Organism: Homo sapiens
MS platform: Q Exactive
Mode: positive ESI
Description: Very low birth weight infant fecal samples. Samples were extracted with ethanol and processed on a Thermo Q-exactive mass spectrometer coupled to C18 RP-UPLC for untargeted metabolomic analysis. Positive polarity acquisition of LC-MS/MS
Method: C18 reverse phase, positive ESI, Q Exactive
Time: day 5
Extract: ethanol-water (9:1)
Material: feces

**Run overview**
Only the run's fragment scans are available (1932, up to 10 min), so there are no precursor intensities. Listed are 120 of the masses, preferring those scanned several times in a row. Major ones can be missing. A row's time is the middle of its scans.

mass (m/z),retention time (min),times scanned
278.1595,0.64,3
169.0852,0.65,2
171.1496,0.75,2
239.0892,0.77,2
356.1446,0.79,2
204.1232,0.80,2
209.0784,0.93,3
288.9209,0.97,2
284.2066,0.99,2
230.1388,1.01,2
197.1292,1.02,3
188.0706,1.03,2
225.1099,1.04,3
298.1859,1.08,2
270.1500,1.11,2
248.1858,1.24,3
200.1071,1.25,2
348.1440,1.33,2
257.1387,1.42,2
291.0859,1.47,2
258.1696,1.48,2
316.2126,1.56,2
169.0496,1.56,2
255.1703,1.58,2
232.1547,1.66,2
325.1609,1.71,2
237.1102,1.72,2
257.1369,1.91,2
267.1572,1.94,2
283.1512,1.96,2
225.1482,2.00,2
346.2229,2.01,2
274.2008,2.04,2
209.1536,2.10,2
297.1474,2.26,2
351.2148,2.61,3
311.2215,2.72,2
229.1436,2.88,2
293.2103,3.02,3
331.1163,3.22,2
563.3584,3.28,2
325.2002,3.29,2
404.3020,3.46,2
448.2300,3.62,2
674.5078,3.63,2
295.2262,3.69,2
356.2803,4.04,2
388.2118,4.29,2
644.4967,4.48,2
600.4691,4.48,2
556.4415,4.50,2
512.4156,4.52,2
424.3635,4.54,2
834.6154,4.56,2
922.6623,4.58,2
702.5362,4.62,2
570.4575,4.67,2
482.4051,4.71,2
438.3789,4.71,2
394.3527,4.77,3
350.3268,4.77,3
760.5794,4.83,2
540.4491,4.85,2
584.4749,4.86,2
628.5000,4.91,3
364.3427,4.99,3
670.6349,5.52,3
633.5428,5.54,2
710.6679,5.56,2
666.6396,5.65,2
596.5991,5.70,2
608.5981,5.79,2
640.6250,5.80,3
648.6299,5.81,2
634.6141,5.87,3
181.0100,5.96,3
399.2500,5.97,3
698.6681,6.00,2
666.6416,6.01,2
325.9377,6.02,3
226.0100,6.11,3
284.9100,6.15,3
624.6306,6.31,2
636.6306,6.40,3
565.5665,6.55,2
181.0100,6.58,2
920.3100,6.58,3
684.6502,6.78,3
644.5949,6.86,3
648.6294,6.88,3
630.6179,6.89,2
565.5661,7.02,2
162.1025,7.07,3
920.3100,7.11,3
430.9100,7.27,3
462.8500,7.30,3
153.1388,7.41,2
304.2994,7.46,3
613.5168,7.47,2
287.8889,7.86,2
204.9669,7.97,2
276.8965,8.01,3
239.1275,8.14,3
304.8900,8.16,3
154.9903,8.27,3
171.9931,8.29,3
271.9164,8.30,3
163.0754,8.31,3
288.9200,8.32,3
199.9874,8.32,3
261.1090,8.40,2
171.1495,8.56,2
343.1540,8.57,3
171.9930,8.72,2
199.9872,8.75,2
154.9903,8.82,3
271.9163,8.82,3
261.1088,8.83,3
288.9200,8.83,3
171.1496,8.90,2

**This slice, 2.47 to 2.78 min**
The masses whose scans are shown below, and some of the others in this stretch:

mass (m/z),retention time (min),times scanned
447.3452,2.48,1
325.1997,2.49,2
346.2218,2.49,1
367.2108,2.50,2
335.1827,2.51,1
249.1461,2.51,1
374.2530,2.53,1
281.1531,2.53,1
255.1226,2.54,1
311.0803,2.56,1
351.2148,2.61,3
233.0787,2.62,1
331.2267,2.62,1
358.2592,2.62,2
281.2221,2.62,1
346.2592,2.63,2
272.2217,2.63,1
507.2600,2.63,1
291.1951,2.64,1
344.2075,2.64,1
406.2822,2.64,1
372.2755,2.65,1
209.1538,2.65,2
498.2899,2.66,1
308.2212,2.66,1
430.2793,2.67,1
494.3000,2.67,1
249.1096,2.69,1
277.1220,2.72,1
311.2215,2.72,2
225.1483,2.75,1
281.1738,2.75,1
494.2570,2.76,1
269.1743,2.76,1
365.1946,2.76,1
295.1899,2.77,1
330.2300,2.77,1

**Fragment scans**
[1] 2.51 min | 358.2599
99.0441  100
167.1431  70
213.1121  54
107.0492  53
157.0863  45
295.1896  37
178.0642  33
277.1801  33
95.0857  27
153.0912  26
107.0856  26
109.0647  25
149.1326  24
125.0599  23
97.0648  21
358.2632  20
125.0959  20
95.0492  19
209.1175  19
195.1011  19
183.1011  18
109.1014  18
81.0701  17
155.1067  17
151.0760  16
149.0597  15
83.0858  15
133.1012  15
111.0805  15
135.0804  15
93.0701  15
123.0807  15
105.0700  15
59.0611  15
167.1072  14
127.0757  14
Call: Ion formula probably C19H36NO5+. This scan alone may not settle the call. Confidence 0.66.
Annotated peaks:
- m/z 81.0701 C6H9+
- m/z 83.0858 C6H11+
- m/z 93.0701 C7H9+
- m/z 95.0492 C6H7O+
- m/z 95.0857 C7H11+
- m/z 97.0648 C6H9O+
- m/z 99.0441 C5H7O2+
- m/z 105.0700 C8H9+
- m/z 107.0492 C7H7O+
- m/z 107.0856 C8H11+
- m/z 109.0647 C7H9O+
- m/z 109.1014 C8H13+
- m/z 111.0805 C7H11O+
- m/z 123.0807 C8H11O+
- m/z 125.0599 C7H9O2+
- m/z 125.0959 C8H13O+
- m/z 127.0757 C7H11O2+
- m/z 133.1012 C10H13+
- m/z 135.0804 C9H11O+
- m/z 149.0597 C9H9O2+
- m/z 149.1326 C11H17+
- m/z 151.0760 C9H11O2+
- m/z 153.0912 C9H13O2+
- m/z 155.1067 C9H15O2+
- m/z 157.0863 C8H13O3+
- m/z 167.1072 C10H15O2+
- m/z 167.1431 C11H19O+
- m/z 183.1011 C10H15O3+
- m/z 195.1011 C11H15O3+
- m/z 213.1121 C11H17O4+
- m/z 277.1801 C17H25O3+
- m/z 295.1896 C17H27O4+
- m/z 358.2632 precursor

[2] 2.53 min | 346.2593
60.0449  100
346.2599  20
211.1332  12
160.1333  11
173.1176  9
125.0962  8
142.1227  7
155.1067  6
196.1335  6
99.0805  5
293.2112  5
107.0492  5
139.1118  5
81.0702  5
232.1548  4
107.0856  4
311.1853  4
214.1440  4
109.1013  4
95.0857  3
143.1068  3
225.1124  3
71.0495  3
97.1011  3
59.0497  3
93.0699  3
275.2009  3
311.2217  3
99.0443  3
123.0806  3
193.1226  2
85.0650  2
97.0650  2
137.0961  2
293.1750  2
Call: Ion formula probably C18H36NO5+. This scan alone may not settle the call. Confidence 0.70.
Annotated peaks:
- m/z 81.0702 C6H9+
- m/z 99.0805 C6H11O+
- m/z 107.0492 C7H7O+
- m/z 107.0856 C8H11+
- m/z 125.0962 C8H13O+
- m/z 139.1118 C9H15O+
- m/z 155.1067 C9H15O2+
- m/z 160.1333 C8H18NO2+
- m/z 173.1176 C9H17O3+
- m/z 232.1548 C11H22NO4+
- m/z 293.2112 C18H29O3+
- m/z 346.2599 precursor

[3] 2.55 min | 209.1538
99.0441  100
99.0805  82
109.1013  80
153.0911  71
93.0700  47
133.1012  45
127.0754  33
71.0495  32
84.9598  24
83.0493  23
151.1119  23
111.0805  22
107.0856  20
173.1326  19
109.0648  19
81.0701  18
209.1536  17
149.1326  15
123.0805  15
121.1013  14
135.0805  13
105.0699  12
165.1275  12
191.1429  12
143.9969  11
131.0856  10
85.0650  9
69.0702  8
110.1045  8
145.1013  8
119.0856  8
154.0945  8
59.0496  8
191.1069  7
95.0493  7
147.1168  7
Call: Likely formula C13H20O2 ([M+H]+, ion C13H21O2+). Confidence 0.82.
Annotated peaks:
- m/z 59.0496 C3H7O+
- m/z 69.0702 C5H9+
- m/z 71.0495 C4H7O+
- m/z 81.0701 C6H9+
- m/z 83.0493 C5H7O+
- m/z 85.0650 C5H9O+
- m/z 93.0700 C7H9+
- m/z 95.0493 C6H7O+
- m/z 99.0441 C5H7O2+
- m/z 99.0805 C6H11O+
- m/z 105.0699 C8H9+
- m/z 107.0856 C8H11+
- m/z 109.0648 C7H9O+
- m/z 109.1013 C8H13+
- m/z 111.0805 C7H11O+
- m/z 119.0856 C9H11+
- m/z 121.1013 C9H13+
- m/z 123.0805 C8H11O+
- m/z 127.0754 C7H11O2+
- m/z 131.0856 C10H11+
- m/z 133.1012 C10H13+
- m/z 135.0805 C9H11O+
- m/z 145.1013 C11H13+
- m/z 147.1168 C11H15+
- m/z 149.1326 C11H17+
- m/z 151.1119 C10H15O+
- m/z 153.0911 C9H13O2+
- m/z 165.1275 C11H17O+
- m/z 173.1326 C13H17+
- m/z 191.1429 C13H19O+
- m/z 209.1536 precursor

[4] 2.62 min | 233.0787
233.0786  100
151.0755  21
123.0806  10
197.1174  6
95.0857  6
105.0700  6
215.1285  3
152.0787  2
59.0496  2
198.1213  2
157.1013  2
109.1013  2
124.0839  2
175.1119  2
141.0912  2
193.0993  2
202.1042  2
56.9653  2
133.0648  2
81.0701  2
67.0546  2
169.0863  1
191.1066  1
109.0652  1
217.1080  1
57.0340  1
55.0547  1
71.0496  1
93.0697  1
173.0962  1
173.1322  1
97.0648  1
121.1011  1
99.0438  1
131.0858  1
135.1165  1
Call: Likely formula C11H14O4 ([M+Na]+, ion C11H14NaO4+). Confidence 0.80.
Annotated peaks:
- m/z 55.0547 C4H7+
- m/z 57.0340 C3H5O+
- m/z 59.0496 C3H7O+
- m/z 67.0546 C5H7+
- m/z 71.0496 C4H7O+
- m/z 81.0701 C6H9+
- m/z 95.0857 C7H11+
- m/z 105.0700 C8H9+
- m/z 109.0652 C7H9O+
- m/z 109.1013 C8H13+
- m/z 123.0806 C8H11O+
- m/z 133.0648 C9H9O+
- m/z 141.0912 C8H13O2+
- m/z 151.0755 C9H11O2+
- m/z 169.0863 C9H13O3+
- m/z 233.0786 precursor
Possible structures for C11H14O4 [M+Na]+ (probability):
- COc1ccc(CCC(=O)O)cc1OC: 0.15
- something else: 0.85

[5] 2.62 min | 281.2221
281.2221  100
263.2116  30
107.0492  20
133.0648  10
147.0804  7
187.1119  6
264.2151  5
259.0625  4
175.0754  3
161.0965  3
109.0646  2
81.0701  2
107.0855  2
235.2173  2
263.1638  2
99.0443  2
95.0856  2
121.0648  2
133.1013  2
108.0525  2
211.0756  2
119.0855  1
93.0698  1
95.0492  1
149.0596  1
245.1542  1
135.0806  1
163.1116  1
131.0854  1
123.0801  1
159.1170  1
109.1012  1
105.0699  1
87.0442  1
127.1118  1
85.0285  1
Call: Likely formula C16H28N2O2 ([M+H]+, ion C16H29N2O2+). Confidence 0.77.
Annotated peaks:
- m/z 81.0701 C6H9+
- m/z 93.0698 C7H9+
- m/z 95.0492 C6H7O+
- m/z 95.0856 C7H11+
- m/z 99.0443 C5H7O2+
- m/z 107.0492 C7H7O+
- m/z 107.0855 C8H11+
- m/z 109.0646 C7H9O+
- m/z 119.0855 C9H11+
- m/z 121.0648 C8H9O+
- m/z 123.0801 C8H11O+
- m/z 131.0854 C10H11+
- m/z 133.0648 C9H9O+
- m/z 133.1013 C10H13+
- m/z 135.0806 C9H11O+
- m/z 147.0804 C10H11O+
- m/z 149.0596 C9H9O2+
- m/z 163.1116 C11H15O+
- m/z 235.2173 C15H27N2+
- m/z 263.2116 C16H27N2O+
- m/z 281.2221 precursor

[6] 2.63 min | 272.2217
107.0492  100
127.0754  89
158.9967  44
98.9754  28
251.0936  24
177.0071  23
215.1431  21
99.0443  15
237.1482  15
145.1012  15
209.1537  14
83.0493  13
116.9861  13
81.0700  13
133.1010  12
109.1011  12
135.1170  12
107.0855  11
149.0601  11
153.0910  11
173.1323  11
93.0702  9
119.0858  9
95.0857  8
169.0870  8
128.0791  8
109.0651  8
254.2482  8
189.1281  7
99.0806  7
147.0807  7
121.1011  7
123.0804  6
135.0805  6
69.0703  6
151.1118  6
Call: Likely formula C15H26O3 ([M+NH4]+, ion C15H30NO3+). Confidence 0.85.
Annotated peaks:
- m/z 69.0703 C5H9+
- m/z 81.0700 C6H9+
- m/z 83.0493 C5H7O+
- m/z 93.0702 C7H9+
- m/z 95.0857 C7H11+
- m/z 99.0443 C5H7O2+
- m/z 99.0806 C6H11O+
- m/z 107.0492 C7H7O+
- m/z 107.0855 C8H11+
- m/z 109.0651 C7H9O+
- m/z 109.1011 C8H13+
- m/z 119.0858 C9H11+
- m/z 121.1011 C9H13+
- m/z 123.0804 C8H11O+
- m/z 127.0754 C7H11O2+
- m/z 133.1010 C10H13+
- m/z 135.0805 C9H11O+
- m/z 135.1170 C10H15+
- m/z 145.1012 C11H13+
- m/z 147.0807 C10H11O+
- m/z 173.1323 C13H17+
- m/z 209.1537 C13H21O2+

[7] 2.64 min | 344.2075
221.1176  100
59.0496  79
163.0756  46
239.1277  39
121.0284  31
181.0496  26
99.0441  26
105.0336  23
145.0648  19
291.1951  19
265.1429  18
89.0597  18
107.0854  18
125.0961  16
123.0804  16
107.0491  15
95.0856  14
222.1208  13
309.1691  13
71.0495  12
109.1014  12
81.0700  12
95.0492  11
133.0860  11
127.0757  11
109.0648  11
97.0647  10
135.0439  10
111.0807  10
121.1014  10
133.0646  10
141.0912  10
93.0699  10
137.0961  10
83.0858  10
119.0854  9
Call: Likely formula C17H26O6 ([M+NH4]+, ion C17H30NO6+). This scan alone may not settle the call. Confidence 0.83.
Annotated peaks:
- m/z 59.0496 C3H7O+
- m/z 71.0495 C4H7O+
- m/z 81.0700 C6H9+
- m/z 83.0858 C6H11+
- m/z 89.0597 C4H9O2+
- m/z 93.0699 C7H9+
- m/z 95.0492 C6H7O+
- m/z 95.0856 C7H11+
- m/z 97.0647 C6H9O+
- m/z 99.0441 C5H7O2+
- m/z 105.0336 C7H5O+
- m/z 107.0491 C7H7O+
- m/z 107.0854 C8H11+
- m/z 109.0648 C7H9O+
- m/z 109.1014 C8H13+
- m/z 111.0807 C7H11O+
- m/z 119.0854 C9H11+
- m/z 121.0284 C7H5O2+
- m/z 121.1014 C9H13+
- m/z 123.0804 C8H11O+
- m/z 125.0961 C8H13O+
- m/z 127.0757 C7H11O2+
- m/z 133.0646 C9H9O+
- m/z 133.0860 C6H13O3+
- m/z 135.0439 C8H7O2+
- m/z 137.0961 C9H13O+
- m/z 141.0912 C8H13O2+
- m/z 145.0648 C10H9O+
- m/z 163.0756 C10H11O2+
- m/z 181.0496 C9H9O4+
- m/z 239.1277 C13H19O4+
- m/z 265.1429 C15H21O4+
- m/z 309.1691 C17H25O5+

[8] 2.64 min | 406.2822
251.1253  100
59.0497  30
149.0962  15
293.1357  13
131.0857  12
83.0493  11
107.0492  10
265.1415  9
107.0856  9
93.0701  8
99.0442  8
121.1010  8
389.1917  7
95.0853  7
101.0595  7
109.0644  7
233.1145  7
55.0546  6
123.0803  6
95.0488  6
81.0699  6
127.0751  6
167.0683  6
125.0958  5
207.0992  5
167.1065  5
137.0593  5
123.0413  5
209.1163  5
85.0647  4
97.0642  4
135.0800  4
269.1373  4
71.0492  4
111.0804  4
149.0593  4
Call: Ion formula probably C20H40NO7+. This scan alone may not settle the call. Some main peaks are unassigned, so the spectrum may be mixed.

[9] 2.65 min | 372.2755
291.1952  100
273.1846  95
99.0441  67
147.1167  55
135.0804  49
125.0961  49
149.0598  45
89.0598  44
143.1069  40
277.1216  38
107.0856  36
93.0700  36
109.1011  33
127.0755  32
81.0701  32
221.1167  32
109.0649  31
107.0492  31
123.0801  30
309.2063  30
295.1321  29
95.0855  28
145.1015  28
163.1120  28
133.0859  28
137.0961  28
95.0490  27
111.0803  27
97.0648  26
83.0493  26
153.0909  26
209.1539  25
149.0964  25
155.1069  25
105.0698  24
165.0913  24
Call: Ion formula probably C20H38NO5+. Confidence 0.56.
Annotated peaks:
- m/z 81.0701 C6H9+
- m/z 83.0493 C5H7O+
- m/z 93.0700 C7H9+
- m/z 95.0490 C6H7O+
- m/z 95.0855 C7H11+
- m/z 97.0648 C6H9O+
- m/z 99.0441 C5H7O2+
- m/z 105.0698 C8H9+
- m/z 107.0492 C7H7O+
- m/z 107.0856 C8H11+
- m/z 109.0649 C7H9O+
- m/z 109.1011 C8H13+
- m/z 111.0803 C7H11O+
- m/z 123.0801 C8H11O+
- m/z 125.0961 C8H13O+
- m/z 127.0755 C7H11O2+
- m/z 135.0804 C9H11O+
- m/z 137.0961 C9H13O+
- m/z 143.1069 C8H15O2+
- m/z 145.1015 C11H13+
- m/z 147.1167 C11H15+
- m/z 149.0598 C9H9O2+
- m/z 149.0964 C10H13O+
- m/z 153.0909 C9H13O2+
- m/z 155.1069 C9H15O2+
- m/z 163.1120 C11H15O+
- m/z 165.0913 C10H13O2+
- m/z 209.1539 C13H21O2+
- m/z 273.1846 C18H25O2+
- m/z 291.1952 C18H27O3+
- m/z 309.2063 C18H29O4+

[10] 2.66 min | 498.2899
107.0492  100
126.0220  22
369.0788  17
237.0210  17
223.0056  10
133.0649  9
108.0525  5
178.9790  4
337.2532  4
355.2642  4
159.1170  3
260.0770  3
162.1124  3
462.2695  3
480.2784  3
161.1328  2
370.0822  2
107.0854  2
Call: Ion formula probably C26H44NO6S+. Confidence 0.58.
Annotated peaks:
- m/z 107.0492 C7H7O+
- m/z 126.0220 C2H8NO3S+
- m/z 133.0649 C9H9O+
- m/z 223.0056 C10H7O4S+
- m/z 237.0210 C11H9O4S+

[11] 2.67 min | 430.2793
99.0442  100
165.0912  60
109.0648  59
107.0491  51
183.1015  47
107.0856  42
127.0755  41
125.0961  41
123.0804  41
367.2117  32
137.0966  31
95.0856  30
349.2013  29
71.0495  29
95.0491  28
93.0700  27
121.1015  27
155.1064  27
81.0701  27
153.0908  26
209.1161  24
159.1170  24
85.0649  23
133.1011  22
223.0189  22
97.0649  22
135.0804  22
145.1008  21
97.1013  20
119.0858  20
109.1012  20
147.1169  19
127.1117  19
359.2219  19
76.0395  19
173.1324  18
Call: Likely formula C22H36O7 ([M+NH4]+, ion C22H40NO7+). This scan alone may not settle the call. Confidence 0.86.
Annotated peaks:
- m/z 71.0495 C4H7O+
- m/z 81.0701 C6H9+
- m/z 85.0649 C5H9O+
- m/z 93.0700 C7H9+
- m/z 95.0491 C6H7O+
- m/z 95.0856 C7H11+
- m/z 97.0649 C6H9O+
- m/z 97.1013 C7H13+
- m/z 99.0442 C5H7O2+
- m/z 107.0491 C7H7O+
- m/z 107.0856 C8H11+
- m/z 109.0648 C7H9O+
- m/z 109.1012 C8H13+
- m/z 119.0858 C9H11+
- m/z 121.1015 C9H13+
- m/z 123.0804 C8H11O+
- m/z 125.0961 C8H13O+
- m/z 127.0755 C7H11O2+
- m/z 127.1117 C8H15O+
- m/z 133.1011 C10H13+
- m/z 135.0804 C9H11O+
- m/z 137.0966 C9H13O+
- m/z 145.1008 C11H13+
- m/z 147.1169 C11H15+
- m/z 153.0908 C9H13O2+
- m/z 155.1064 C9H15O2+
- m/z 159.1170 C12H15+
- m/z 165.0912 C10H13O2+
- m/z 173.1324 C13H17+
- m/z 183.1015 C10H15O3+
- m/z 209.1161 C12H17O3+
- m/z 349.2013 C20H29O5+
- m/z 359.2219 C22H31O4+
- m/z 367.2117 C20H31O6+

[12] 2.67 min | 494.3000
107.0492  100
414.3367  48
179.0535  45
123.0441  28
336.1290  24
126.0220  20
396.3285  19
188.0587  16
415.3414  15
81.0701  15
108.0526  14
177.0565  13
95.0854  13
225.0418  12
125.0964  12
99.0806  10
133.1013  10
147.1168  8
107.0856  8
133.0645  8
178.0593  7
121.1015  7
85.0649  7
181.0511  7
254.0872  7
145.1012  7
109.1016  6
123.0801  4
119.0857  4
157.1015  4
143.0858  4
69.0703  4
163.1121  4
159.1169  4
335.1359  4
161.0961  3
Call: By mass alone: 147.1168 C11H15+, 145.1012 C11H13+, 133.1013 C10H13+, 121.1015 C9H13+, 109.1016 C8H13+, 107.0856 C8H11+, 95.0854 C7H11+, 81.0701 C6H9+.

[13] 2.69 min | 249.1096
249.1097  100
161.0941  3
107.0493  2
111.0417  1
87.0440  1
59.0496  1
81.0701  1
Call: Ion formula probably C12H18NaO4+. Confidence 0.87.
Annotated peaks:
- m/z 59.0496 C3H7O+
- m/z 81.0701 C6H9+
- m/z 87.0440 C4H7O2+
- m/z 107.0493 C7H7O+
- m/z 111.0417 C4H8NaO2+
- m/z 161.0941 C9H14NaO+
- m/z 249.1097 precursor
Possible structures for C12H18O4 [M+Na]+ (probability):
- methyl 2-(4-ethoxy-1-methyl-2-oxocyclohex-3-en-1-yl)acetate, CCOC1=CC(=O)C(C)(CC(=O)OC)CC1: 0.04
- bis(prop-1-en-2-yl) hexanedioate, C=C(C)OC(=O)CCCCC(=O)OC(=C)C: 0.03
- CCC(C)C1=CC(=O)C(OC)=C(OC)C1O (in silico): 0.03
- something else: 0.90

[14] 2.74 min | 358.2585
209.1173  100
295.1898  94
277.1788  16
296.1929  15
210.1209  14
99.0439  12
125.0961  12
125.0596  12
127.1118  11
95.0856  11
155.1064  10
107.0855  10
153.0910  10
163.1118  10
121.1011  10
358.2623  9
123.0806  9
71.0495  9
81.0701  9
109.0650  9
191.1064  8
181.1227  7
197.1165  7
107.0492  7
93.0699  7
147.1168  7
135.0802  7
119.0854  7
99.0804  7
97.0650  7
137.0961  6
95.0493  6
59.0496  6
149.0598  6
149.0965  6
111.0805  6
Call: Likely formula C19H32O5 ([M+NH4]+, ion C19H36NO5+). This scan alone may not settle the call. Confidence 0.80.
Annotated peaks:
- m/z 59.0496 C3H7O+
- m/z 71.0495 C4H7O+
- m/z 81.0701 C6H9+
- m/z 93.0699 C7H9+
- m/z 95.0493 C6H7O+
- m/z 95.0856 C7H11+
- m/z 97.0650 C6H9O+
- m/z 99.0439 C5H7O2+
- m/z 99.0804 C6H11O+
- m/z 107.0492 C7H7O+
- m/z 107.0855 C8H11+
- m/z 109.0650 C7H9O+
- m/z 111.0805 C7H11O+
- m/z 119.0854 C9H11+
- m/z 121.1011 C9H13+
- m/z 123.0806 C8H11O+
- m/z 125.0596 C7H9O2+
- m/z 125.0961 C8H13O+
- m/z 127.1118 C8H15O+
- m/z 135.0802 C9H11O+
- m/z 137.0961 C9H13O+
- m/z 147.1168 C11H15+
- m/z 149.0598 C9H9O2+
- m/z 149.0965 C10H13O+
- m/z 153.0910 C9H13O2+
- m/z 155.1064 C9H15O2+
- m/z 163.1118 C11H15O+
- m/z 181.1227 C11H17O2+
- m/z 191.1064 C12H15O2+
- m/z 197.1165 C11H17O3+
- m/z 277.1788 C17H25O3+
- m/z 295.1898 C17H27O4+
- m/z 358.2623 precursor

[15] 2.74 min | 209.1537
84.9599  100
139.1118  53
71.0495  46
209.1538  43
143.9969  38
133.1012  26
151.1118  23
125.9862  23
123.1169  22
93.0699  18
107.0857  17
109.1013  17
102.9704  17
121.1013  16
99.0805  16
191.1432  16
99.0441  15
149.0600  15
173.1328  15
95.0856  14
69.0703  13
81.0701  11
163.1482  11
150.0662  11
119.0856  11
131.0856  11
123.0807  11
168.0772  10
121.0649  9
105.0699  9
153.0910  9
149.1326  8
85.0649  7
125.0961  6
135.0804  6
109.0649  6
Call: Likely formula C13H20O2 ([M+H]+, ion C13H21O2+). Confidence 0.75.
Annotated peaks:
- m/z 69.0703 C5H9+
- m/z 71.0495 C4H7O+
- m/z 81.0701 C6H9+
- m/z 85.0649 C5H9O+
- m/z 93.0699 C7H9+
- m/z 95.0856 C7H11+
- m/z 99.0441 C5H7O2+
- m/z 99.0805 C6H11O+
- m/z 105.0699 C8H9+
- m/z 107.0857 C8H11+
- m/z 109.0649 C7H9O+
- m/z 109.1013 C8H13+
- m/z 119.0856 C9H11+
- m/z 121.0649 C8H9O+
- m/z 121.1013 C9H13+
- m/z 123.0807 C8H11O+
- m/z 123.1169 C9H15+
- m/z 125.0961 C8H13O+
- m/z 131.0856 C10H11+
- m/z 133.1012 C10H13+
- m/z 135.0804 C9H11O+
- m/z 139.1118 C9H15O+
- m/z 149.1326 C11H17+
- m/z 151.1118 C10H15O+
- m/z 153.0910 C9H13O2+
- m/z 163.1482 C12H19+
- m/z 173.1328 C13H17+
- m/z 191.1432 C13H19O+
- m/z 209.1538 precursor

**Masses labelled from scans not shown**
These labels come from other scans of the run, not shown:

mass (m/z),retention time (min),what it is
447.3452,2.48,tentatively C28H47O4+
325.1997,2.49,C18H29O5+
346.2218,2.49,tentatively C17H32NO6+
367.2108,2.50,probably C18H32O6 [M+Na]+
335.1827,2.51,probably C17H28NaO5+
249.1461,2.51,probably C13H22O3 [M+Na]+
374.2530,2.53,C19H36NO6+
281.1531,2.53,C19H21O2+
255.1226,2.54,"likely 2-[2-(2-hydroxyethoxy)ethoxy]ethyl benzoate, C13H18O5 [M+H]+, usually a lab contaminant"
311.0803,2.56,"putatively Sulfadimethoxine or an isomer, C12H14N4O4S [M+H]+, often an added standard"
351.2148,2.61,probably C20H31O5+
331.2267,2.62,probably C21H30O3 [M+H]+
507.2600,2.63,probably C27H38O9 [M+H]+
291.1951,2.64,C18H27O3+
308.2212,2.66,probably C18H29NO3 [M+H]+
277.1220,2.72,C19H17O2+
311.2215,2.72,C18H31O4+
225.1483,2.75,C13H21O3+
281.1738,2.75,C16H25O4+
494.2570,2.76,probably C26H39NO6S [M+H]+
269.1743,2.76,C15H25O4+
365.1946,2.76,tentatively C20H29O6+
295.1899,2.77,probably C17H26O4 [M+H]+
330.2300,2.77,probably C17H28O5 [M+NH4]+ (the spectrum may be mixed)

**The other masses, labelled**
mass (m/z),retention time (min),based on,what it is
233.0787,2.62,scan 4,probably C11H14O4 [M+Na]+
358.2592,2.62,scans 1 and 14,probably C19H32O5 [M+NH4]+
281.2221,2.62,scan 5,probably C16H28N2O2 [M+H]+
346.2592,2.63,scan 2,tentatively C18H36NO5+
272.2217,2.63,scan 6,probably C15H26O3 [M+NH4]+
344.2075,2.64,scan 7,probably C17H26O6 [M+NH4]+
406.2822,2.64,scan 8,tentatively C20H40NO7+ (the spectrum may be mixed)
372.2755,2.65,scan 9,tentatively C20H38NO5+
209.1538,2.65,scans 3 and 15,probably C13H20O2 [M+H]+
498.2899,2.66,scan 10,tentatively C26H44NO6S+
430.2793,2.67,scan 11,probably C22H36O7 [M+NH4]+
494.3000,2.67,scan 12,unknown
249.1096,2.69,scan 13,tentatively C12H18NaO4+